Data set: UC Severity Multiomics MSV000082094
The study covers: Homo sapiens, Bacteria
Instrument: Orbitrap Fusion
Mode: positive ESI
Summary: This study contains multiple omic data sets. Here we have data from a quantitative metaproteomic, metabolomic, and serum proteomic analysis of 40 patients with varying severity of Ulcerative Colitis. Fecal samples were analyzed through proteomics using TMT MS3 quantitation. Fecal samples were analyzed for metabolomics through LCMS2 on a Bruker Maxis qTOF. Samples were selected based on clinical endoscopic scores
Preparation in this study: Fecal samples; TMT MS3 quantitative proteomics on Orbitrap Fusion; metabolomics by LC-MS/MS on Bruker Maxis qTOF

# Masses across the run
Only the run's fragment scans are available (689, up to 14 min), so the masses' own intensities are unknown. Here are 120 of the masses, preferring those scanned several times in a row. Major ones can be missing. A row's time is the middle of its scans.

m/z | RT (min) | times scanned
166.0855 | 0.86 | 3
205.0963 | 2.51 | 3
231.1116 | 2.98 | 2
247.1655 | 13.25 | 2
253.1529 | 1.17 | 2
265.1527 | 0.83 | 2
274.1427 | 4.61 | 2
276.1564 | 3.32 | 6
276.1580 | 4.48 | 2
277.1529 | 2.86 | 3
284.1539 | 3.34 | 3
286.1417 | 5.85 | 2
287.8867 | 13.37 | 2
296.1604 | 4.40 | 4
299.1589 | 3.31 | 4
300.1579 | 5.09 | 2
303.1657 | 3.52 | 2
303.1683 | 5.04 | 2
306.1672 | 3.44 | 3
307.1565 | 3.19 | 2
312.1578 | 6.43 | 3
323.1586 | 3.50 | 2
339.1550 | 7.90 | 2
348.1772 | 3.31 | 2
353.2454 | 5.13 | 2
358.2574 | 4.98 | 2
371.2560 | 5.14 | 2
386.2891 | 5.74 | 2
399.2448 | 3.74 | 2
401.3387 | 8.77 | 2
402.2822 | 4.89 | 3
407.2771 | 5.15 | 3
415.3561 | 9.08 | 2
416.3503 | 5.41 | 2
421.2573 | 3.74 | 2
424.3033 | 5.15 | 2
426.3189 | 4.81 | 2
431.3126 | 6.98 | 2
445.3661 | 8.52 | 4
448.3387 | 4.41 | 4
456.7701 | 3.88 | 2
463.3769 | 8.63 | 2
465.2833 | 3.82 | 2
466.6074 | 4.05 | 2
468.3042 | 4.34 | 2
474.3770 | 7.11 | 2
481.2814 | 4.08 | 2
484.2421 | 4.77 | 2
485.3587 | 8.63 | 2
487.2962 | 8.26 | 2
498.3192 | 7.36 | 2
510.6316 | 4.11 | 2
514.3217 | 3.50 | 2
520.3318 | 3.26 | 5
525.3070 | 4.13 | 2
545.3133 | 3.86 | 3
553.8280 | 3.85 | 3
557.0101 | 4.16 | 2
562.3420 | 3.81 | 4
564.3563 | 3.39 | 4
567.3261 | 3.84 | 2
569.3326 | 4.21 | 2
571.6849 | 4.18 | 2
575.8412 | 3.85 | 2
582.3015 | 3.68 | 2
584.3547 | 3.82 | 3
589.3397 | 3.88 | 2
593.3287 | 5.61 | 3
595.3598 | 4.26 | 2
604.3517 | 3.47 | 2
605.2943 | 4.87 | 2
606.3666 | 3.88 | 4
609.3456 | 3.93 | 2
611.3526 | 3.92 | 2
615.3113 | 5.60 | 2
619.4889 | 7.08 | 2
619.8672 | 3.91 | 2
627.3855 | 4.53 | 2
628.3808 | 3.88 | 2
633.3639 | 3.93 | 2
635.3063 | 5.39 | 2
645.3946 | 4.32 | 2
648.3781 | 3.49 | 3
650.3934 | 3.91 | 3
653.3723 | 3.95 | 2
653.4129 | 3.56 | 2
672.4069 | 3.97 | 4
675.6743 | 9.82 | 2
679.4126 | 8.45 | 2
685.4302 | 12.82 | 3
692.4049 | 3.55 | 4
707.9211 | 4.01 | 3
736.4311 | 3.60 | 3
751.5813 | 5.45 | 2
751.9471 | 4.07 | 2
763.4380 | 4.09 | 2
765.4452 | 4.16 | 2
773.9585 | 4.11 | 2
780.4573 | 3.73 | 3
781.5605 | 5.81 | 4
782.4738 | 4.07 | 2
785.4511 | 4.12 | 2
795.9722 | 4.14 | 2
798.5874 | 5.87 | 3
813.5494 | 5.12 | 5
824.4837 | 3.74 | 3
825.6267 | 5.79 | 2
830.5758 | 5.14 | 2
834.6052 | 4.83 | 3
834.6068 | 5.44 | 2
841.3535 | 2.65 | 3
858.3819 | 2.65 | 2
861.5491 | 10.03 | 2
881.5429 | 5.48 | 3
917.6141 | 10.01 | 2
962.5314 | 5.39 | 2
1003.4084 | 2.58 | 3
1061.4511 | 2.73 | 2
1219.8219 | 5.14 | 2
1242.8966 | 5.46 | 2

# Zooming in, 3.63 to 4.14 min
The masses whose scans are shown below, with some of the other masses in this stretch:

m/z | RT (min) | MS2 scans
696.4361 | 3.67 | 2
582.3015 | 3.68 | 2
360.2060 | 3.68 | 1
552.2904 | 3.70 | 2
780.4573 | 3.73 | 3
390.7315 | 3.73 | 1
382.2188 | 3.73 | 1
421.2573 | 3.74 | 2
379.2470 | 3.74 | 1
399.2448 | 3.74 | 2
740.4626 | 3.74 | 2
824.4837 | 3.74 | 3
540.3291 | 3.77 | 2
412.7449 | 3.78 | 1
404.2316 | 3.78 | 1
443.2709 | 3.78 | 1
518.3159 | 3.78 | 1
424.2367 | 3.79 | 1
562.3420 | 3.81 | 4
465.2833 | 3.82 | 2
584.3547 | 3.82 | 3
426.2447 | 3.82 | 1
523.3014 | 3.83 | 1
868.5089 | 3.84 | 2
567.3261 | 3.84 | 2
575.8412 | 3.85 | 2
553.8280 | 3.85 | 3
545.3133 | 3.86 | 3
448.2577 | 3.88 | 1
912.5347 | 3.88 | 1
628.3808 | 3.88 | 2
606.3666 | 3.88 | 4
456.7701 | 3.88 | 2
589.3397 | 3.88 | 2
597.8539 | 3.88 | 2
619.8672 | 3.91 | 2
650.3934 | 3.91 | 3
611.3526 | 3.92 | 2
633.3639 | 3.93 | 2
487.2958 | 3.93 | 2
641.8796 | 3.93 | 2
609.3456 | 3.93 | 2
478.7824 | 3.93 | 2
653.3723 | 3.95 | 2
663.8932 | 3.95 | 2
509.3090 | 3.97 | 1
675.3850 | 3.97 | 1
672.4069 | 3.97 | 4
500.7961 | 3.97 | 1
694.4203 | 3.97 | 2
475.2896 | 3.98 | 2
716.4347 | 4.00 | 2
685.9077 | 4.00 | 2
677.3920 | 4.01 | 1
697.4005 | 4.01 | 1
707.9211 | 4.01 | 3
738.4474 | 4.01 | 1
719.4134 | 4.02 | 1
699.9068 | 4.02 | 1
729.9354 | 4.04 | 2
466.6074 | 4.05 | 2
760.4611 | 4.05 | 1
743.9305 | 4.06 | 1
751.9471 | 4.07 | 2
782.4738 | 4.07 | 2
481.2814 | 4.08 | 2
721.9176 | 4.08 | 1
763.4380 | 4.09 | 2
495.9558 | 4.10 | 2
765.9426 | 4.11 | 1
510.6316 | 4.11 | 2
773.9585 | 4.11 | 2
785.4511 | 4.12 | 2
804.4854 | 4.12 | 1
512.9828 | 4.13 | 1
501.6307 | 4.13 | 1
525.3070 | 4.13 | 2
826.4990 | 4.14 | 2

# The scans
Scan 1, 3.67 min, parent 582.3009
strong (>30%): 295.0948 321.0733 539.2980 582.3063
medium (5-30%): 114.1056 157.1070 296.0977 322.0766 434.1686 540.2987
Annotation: Likely formula C29H39N7O6 ([M+H]+, ion C29H40N7O6+). Estimated probability 0.79. Likely class: 2-arylbenzofuran flavonoids.
Candidates for C29H39N7O6 [M+H]+, with the chance of each:
  0.17 COc1cc(C2Oc3ccc(C=CC(=O)NCCCCNC(N)=O)cc3C2C(=O)NCCCCNC(=N)N)ccc1O (in silico)
  0.83 not listed
Annotated peaks:
  157.1070: C6H13N4O+
  434.1686: C24H24N3O5+
  539.2980: C28H39N6O5+ (HNCO lost)
  582.3063: C29H40N7O6+ (precursor)

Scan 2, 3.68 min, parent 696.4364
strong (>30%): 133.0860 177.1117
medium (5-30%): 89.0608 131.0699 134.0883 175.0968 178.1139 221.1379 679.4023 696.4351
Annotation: Likely HO-PEG15-OH, OCCOCCOCCOCCOCCOCCOCCOCCOCCOCCOCCOCCOCCOCCOCCO (C30H62O16, [M+NH4]+). Estimated probability 0.71. Likely class: Organooxygen compounds.
Candidates for C30H62O16 [M+NH4]+, with the chance of each:
  0.71 HO-PEG15-OH, OCCOCCOCCOCCOCCOCCOCCOCCOCCOCCOCCOCCOCCOCCOCCO
  0.29 not listed
Annotated peaks:
  89.0608: C4H9O2+ from *CCOCCO
  131.0699: C6H11O3+
  133.0860: C6H13O3+ from *CCOCCOCCO
  175.0968: C8H15O4+
  177.1117: C8H17O4+ from *CCOCCOCCOCCO
  221.1379: C10H21O5+ from *CCOCCOCCOCCOCCO
  696.4351: C30H66NO16+ (precursor)

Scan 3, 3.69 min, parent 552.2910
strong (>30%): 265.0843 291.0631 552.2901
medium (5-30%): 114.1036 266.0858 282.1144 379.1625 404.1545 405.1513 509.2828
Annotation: Best formula C22H42ClN7O7 as [M+H]+; not identified further.
Annotated peaks:
  379.1625: C16H28ClN2O6+
  404.1545: C17H27ClN3O6+
  405.1513: C16H26ClN4O6+
  509.2828: C21H42ClN6O6+ (HNCO lost)
  552.2901: C22H43ClN7O7+ (precursor)

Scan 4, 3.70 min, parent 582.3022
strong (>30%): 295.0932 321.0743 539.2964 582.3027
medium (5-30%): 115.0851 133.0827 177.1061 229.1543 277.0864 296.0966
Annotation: Likely formula C29H39N7O6 ([M+H]+, ion C29H40N7O6+). This scan alone may not settle the call. Estimated probability 0.75.
Candidates for C29H39N7O6 [M+H]+, with the chance of each:
  0.12 COc1cc(C2Oc3ccc(C=CC(=O)NCCCCNC(N)=O)cc3C2C(=O)NCCCCNC(=N)N)ccc1O (in silico)
  0.88 not listed
Annotated peaks:
  229.1543: C11H21N2O3+
  539.2964: C28H39N6O5+ (HNCO lost)
  582.3027: C29H40N7O6+ (precursor)

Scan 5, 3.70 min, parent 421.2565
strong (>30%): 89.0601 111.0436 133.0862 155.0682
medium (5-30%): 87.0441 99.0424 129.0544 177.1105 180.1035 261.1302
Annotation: Tentative composition C24H37O6+. Estimated probability 0.54.
Annotated peaks:
  87.0441: C4H7O2+
  99.0424: C5H7O2+
  111.0436: C6H7O2+
  129.0544: C6H9O3+

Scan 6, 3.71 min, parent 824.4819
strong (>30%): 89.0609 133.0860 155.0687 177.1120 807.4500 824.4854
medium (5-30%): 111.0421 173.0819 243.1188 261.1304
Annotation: Tentative composition C36H74NO19+. Estimated probability 0.50.
Annotated peaks:
  133.0860: C6H13O3+
  155.0687: C8H11O3+
  177.1120: C8H17O4+
  261.1304: C12H21O6+
  807.4500: C36H71O19+ (NH3 lost)
  824.4854: C36H74NO19+ (precursor)

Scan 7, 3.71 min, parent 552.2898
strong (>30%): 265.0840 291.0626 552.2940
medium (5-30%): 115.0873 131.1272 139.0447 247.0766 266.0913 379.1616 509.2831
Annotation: Precursor loses HNCO to 509.2831. Fragments with one fitting formula: 115.0873 C5H11N2O+.

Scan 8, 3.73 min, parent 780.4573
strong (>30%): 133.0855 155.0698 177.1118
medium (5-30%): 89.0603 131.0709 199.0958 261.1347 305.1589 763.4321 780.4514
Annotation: Precursor loses NH3 to 763.4321. Fragments with one fitting formula: 89.0603 C4H9O2+. Commonly read as 89.0603 (polyethylene glycol unit), though other structures fit.

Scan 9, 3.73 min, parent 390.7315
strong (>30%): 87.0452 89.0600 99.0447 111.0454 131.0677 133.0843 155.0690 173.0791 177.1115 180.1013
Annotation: Fragments with one fitting formula: 99.0447 C5H7O2+, 89.0600 C4H9O2+. Commonly read as 89.0600 (polyethylene glycol unit), though other structures fit.

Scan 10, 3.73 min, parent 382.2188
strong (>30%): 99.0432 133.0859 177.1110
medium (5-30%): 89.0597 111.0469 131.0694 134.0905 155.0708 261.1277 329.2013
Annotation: Tentative composition C20H32NO6+. Estimated probability 0.52.
Annotated peaks:
  89.0597: C4H9O2+
  99.0432: C5H7O2+
  131.0694: C6H11O3+
  133.0859: C6H13O3+
  155.0708: C8H11O3+
  177.1110: C8H17O4+

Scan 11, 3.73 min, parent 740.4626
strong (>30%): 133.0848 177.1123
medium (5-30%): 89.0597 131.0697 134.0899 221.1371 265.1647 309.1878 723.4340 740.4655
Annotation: [M+NH4]+ of C32H66O17; best candidate, uncertain: HO-PEG16-OH, OCCOCCOCCOCCOCCOCCOCCOCCOCCOCCOCCOCCOCCOCCOCCOCCO. Estimated probability 0.67. Likely class: Organooxygen compounds.
Candidates for C32H66O17 [M+NH4]+, with the chance of each:
  0.67 HO-PEG16-OH, OCCOCCOCCOCCOCCOCCOCCOCCOCCOCCOCCOCCOCCOCCOCCOCCO
  0.33 not listed
Annotated peaks:
  89.0597: C4H9O2+
  131.0697: C6H11O3+
  133.0848: C6H13O3+
  177.1123: C8H17O4+
  221.1371: C10H21O5+
  265.1647: C12H25O6+
  309.1878: C14H29O7+
  723.4340: C32H67O17+ (NH3 lost)
  740.4655: C32H70NO17+ (precursor)

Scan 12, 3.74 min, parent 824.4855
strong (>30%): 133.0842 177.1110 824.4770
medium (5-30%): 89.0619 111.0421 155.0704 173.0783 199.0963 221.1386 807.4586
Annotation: Precursor loses NH3 to 807.4586.

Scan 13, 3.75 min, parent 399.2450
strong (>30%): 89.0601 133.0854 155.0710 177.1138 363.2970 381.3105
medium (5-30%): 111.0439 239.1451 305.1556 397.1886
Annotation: Fragments with one fitting formula: 89.0601 C4H9O2+. Commonly read as 89.0601 (polyethylene glycol unit), though other structures fit.

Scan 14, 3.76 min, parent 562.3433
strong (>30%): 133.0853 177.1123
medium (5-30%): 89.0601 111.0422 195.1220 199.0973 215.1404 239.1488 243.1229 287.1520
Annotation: Fragments with one fitting formula: 89.0601 C4H9O2+. Commonly read as 89.0601 (polyethylene glycol unit), though other structures fit.

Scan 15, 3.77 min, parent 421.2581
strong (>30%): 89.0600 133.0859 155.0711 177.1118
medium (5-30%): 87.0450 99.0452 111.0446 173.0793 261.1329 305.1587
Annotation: Ranked ion formulas (unconfirmed): C24H37O6+ 0.24. Fragments with one fitting formula: 111.0446 C6H7O2+, 89.0600 C4H9O2+, 87.0450 C4H7O2+. Commonly read as 89.0600 (polyethylene glycol unit), though other structures fit.

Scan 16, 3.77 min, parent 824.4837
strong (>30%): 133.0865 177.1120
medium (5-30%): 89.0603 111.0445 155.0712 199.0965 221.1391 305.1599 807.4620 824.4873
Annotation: Tentative composition C36H74NO19+. Estimated probability 0.50.
Annotated peaks:
  89.0603: C4H9O2+
  111.0445: C6H7O2+
  133.0865: C6H13O3+
  155.0712: C8H11O3+
  177.1120: C8H17O4+
  199.0965: C10H15O4+
  221.1391: C10H21O5+
  305.1599: C14H25O7+
  807.4620: C36H71O19+ (NH3 lost)
  824.4873: C36H74NO19+ (precursor)

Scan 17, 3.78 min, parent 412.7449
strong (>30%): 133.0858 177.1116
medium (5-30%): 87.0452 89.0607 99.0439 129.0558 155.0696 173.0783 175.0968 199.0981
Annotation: Fragments with one fitting formula: 89.0607 C4H9O2+. Commonly read as 89.0607 (polyethylene glycol unit), though other structures fit.

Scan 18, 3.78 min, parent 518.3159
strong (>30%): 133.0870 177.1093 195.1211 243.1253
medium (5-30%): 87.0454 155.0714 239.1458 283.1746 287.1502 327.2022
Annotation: Tentative composition C22H48NO12+. The call may need more than this one scan. Estimated probability 0.55.
Annotated peaks:
  195.1211: C8H19O5+
  283.1746: C12H27O7+
  327.2022: C14H31O8+

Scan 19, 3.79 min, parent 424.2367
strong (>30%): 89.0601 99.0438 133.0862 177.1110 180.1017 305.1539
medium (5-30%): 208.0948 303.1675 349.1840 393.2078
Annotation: Fragments with one fitting formula: 89.0601 C4H9O2+. Commonly read as 89.0601 (polyethylene glycol unit), though other structures fit.

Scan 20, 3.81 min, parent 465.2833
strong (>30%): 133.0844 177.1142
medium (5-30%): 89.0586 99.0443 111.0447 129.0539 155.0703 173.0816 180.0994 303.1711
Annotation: Fragments with one fitting formula: 111.0447 C6H7O2+, 89.0586 C4H9O2+. Commonly read as 89.0586 (polyethylene glycol unit), though other structures fit.

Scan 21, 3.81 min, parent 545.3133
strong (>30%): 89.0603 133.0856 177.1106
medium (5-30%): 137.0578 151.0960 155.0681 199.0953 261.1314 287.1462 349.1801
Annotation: Fragments with one fitting formula: 89.0603 C4H9O2+. Commonly read as 89.0603 (polyethylene glycol unit), though other structures fit.

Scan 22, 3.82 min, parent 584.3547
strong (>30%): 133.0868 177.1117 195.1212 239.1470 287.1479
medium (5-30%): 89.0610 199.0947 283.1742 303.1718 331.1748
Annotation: Unassigned.

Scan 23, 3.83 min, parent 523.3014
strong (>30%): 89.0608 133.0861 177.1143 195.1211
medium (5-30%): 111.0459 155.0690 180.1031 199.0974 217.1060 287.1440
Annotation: Fragments with one fitting formula: 89.0608 C4H9O2+. Commonly read as 89.0608 (polyethylene glycol unit), though other structures fit.

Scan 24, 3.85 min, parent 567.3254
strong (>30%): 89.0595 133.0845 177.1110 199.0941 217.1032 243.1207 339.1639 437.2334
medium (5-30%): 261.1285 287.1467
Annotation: Fragments with one fitting formula: 89.0595 C4H9O2+. Commonly read as 89.0595 (polyethylene glycol unit), though other structures fit.

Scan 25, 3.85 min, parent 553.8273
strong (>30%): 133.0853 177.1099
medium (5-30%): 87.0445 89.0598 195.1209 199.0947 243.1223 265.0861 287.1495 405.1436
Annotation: Fragments with one fitting formula: 89.0598 C4H9O2+, 87.0445 C4H7O2+. Commonly read as 89.0598 (polyethylene glycol unit), though other structures fit.

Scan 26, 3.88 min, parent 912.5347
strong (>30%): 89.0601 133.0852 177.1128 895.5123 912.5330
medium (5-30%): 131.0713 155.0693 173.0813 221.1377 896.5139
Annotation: Precursor loses NH3 to 895.5123. Fragments with one fitting formula: 89.0601 C4H9O2+. Commonly read as 89.0601 (polyethylene glycol unit), though other structures fit.

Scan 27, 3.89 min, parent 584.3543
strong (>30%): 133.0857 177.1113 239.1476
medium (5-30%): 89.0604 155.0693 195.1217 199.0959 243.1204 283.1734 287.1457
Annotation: Fragments with one fitting formula: 89.0604 C4H9O2+. Commonly read as 89.0604 (polyethylene glycol unit), though other structures fit.

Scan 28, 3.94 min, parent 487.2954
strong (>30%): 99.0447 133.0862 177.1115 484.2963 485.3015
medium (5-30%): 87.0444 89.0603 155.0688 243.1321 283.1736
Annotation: Fragments with one fitting formula: 99.0447 C5H7O2+, 89.0603 C4H9O2+, 87.0444 C4H7O2+. Commonly read as 89.0603 (polyethylene glycol unit), though other structures fit.

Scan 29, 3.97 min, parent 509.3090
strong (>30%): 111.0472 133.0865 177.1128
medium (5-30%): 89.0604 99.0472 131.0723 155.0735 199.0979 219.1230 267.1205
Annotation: Fragments with one fitting formula: 89.0604 C4H9O2+. Commonly read as 89.0604 (polyethylene glycol unit), though other structures fit.

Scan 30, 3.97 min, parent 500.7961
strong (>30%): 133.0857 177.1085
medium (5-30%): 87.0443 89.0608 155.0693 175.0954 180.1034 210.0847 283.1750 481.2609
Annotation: Fragments with one fitting formula: 89.0608 C4H9O2+, 87.0443 C4H7O2+.

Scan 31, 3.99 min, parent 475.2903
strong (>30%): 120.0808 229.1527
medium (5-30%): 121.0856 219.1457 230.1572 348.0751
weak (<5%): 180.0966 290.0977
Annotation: Likely formula C25H38N4O5 ([M+H]+, ion C25H39N4O5+). Estimated probability 0.96.
Candidates for C25H38N4O5 [M+H]+, with the chance of each:
  0.12 CCC(C)C(NC(=O)C1CCCN1C(=O)C(Cc1ccccc1)NC(=O)C(N)C(C)C)C(=O)O (in silico)
  0.05 CC(C)CC(NC(=O)C1CCCN1C(=O)C(Cc1ccccc1)NC(=O)C(N)C(C)C)C(=O)O (in silico)
  0.83 not listed
Annotated peaks:
  120.0808: C8H10N+
  180.0966: C5H14N3O4+
  229.1527: C11H21N2O3+

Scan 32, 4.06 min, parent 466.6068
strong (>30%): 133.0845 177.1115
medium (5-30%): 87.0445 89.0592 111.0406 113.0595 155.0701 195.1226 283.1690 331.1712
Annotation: Fragments with one fitting formula: 89.0592 C4H9O2+, 87.0445 C4H7O2+. Commonly read as 89.0592 (polyethylene glycol unit), though other structures fit.

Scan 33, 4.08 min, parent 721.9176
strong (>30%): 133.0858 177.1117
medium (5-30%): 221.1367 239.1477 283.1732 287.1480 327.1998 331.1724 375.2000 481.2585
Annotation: Unknown.

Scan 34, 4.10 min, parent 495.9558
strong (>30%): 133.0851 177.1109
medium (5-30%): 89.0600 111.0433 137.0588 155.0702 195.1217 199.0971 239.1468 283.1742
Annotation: Fragments with one fitting formula: 89.0600 C4H9O2+. Commonly read as 89.0600 (polyethylene glycol unit), though other structures fit.

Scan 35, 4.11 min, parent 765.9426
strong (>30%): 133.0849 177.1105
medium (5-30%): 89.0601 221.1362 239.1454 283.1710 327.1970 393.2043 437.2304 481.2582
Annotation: Fragments with one fitting formula: 89.0601 C4H9O2+. Commonly read as 89.0601 (polyethylene glycol unit), though other structures fit.

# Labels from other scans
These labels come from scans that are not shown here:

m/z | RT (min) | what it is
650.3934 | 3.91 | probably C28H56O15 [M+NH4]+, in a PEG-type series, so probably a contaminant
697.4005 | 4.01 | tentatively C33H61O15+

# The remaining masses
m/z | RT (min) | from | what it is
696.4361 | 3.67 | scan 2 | likely HO-PEG15-OH, C30H62O16 [M+NH4]+, usually a lab contaminant
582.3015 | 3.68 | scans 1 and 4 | probably C29H39N7O6 [M+H]+
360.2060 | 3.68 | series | likely a PEG-type polymer or detergent, one of a series with steps of C2H4O
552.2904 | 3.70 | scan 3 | probably C22H42ClN7O7 [M+H]+
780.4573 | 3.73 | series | likely a PEG-type polymer or detergent, one of a series with steps of C2H4O
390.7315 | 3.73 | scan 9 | not assigned
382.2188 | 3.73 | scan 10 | tentatively C20H32NO6+, in a PEG-type series, so probably a contaminant
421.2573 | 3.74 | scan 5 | tentatively C24H37O6+, in a PEG-type series, so probably a contaminant
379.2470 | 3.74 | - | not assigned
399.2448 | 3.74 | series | likely a PEG-type polymer or detergent, one of a series with steps of C2H4O
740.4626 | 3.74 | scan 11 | tentatively HO-PEG16-OH, C32H66O17 [M+NH4]+, usually a lab contaminant
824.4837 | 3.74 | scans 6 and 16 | tentatively C36H74NO19+, in a PEG-type series, so probably a contaminant
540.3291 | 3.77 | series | likely a PEG-type polymer or detergent, one of a series with steps of C2H4O
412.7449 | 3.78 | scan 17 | not assigned
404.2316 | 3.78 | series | likely a PEG-type polymer or detergent, one of a series with steps of C2H4O
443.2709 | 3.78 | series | likely a PEG-type polymer or detergent, one of a series with steps of C2H4O
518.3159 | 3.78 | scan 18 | tentatively C22H48NO12+, in a PEG-type series, so probably a contaminant
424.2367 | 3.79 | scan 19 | not assigned
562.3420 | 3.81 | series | likely a PEG-type polymer or detergent, one of a series with steps of C2H4O
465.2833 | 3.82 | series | likely a PEG-type polymer or detergent, one of a series with steps of C2H4O
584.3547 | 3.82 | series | likely a PEG-type polymer or detergent, one of a series with steps of C2H4O
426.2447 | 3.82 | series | likely a PEG-type polymer or detergent, one of a series with steps of C2H4O
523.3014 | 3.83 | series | likely a PEG-type polymer or detergent, one of a series with steps of C2H4O
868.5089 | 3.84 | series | likely a PEG-type polymer or detergent, one of a series with steps of C2H4O
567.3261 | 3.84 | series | likely a PEG-type polymer or detergent, one of a series with steps of C2H4O
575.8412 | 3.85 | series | likely a PEG-type polymer or detergent, one of a series with steps of C2H4O
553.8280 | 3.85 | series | likely a PEG-type polymer or detergent, one of a series with steps of C2H4O
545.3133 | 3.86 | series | likely a PEG-type polymer or detergent, one of a series with steps of C2H4O
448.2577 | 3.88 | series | likely a PEG-type polymer or detergent, one of a series with steps of C2H4O
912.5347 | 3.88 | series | likely a PEG-type polymer or detergent, one of a series with steps of C2H4O
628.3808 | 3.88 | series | likely a PEG-type polymer or detergent, one of a series with steps of C2H4O
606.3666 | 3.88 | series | likely a PEG-type polymer or detergent, one of a series with steps of C2H4O
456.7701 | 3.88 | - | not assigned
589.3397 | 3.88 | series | likely a PEG-type polymer or detergent, one of a series with steps of C2H4O
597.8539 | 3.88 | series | likely a PEG-type polymer or detergent, one of a series with steps of C2H4O
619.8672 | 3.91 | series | likely a PEG-type polymer or detergent, one of a series with steps of C2H4O
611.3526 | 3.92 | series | likely a PEG-type polymer or detergent, one of a series with steps of C2H4O
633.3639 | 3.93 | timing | probably [M+H]+ of the molecule that gives 650.3934 (C28H56O15), in a PEG-type series, so probably a contaminant
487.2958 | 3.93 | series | likely a PEG-type polymer or detergent, one of a series with steps of C2H4O
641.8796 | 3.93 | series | likely a PEG-type polymer or detergent, one of a series with steps of C2H4O
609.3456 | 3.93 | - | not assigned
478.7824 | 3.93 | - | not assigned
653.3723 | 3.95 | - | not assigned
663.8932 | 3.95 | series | likely a PEG-type polymer or detergent, one of a series with steps of C2H4O
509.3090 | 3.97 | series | likely a PEG-type polymer or detergent, one of a series with steps of C2H4O
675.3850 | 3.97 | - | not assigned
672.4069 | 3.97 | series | likely a PEG-type polymer or detergent, one of a series with steps of C2H4O
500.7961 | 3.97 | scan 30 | not assigned
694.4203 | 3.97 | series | likely a PEG-type polymer or detergent, one of a series with steps of C2H4O
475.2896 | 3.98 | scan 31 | probably C25H38N4O5 [M+H]+
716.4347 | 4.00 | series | likely a PEG-type polymer or detergent, one of a series with steps of C2H4O
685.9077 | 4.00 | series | likely a PEG-type polymer or detergent, one of a series with steps of C2H4O
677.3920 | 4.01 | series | likely a PEG-type polymer or detergent, one of a series with steps of C2H4O
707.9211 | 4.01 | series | likely a PEG-type polymer or detergent, one of a series with steps of C2H4O
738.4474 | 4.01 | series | likely a PEG-type polymer or detergent, one of a series with steps of C2H4O
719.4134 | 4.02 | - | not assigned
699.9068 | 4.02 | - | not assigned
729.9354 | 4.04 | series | likely a PEG-type polymer or detergent, one of a series with steps of C2H4O
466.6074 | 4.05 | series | likely a PEG-type polymer or detergent, one of a series with steps of C2H4O
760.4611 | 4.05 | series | likely a PEG-type polymer or detergent, one of a series with steps of C2H4O
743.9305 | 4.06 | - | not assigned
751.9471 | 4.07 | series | likely a PEG-type polymer or detergent, one of a series with steps of C2H4O
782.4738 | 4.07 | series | likely a PEG-type polymer or detergent, one of a series with steps of C2H4O
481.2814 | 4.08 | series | likely a PEG-type polymer or detergent, one of a series with steps of C2H4O
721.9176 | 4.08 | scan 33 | not assigned
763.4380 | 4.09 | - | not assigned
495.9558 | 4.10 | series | likely a PEG-type polymer or detergent, one of a series with steps of C2H4O
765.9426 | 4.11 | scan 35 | not assigned
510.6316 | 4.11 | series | likely a PEG-type polymer or detergent, one of a series with steps of C2H4O
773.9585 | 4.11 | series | likely a PEG-type polymer or detergent, one of a series with steps of C2H4O
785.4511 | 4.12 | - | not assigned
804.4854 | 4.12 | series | likely a PEG-type polymer or detergent, one of a series with steps of C2H4O
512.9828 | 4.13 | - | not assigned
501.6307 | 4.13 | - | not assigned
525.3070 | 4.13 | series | likely a PEG-type polymer or detergent, one of a series with steps of C2H4O
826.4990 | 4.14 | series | likely a PEG-type polymer or detergent, one of a series with steps of C2H4O

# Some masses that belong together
- At 3.91 min, 2 masses probably come from one molecule, C28H56O15, in a PEG-type series, so probably a contaminant: 650.3934 [M+NH4]+ and 633.3639 [M+H]+.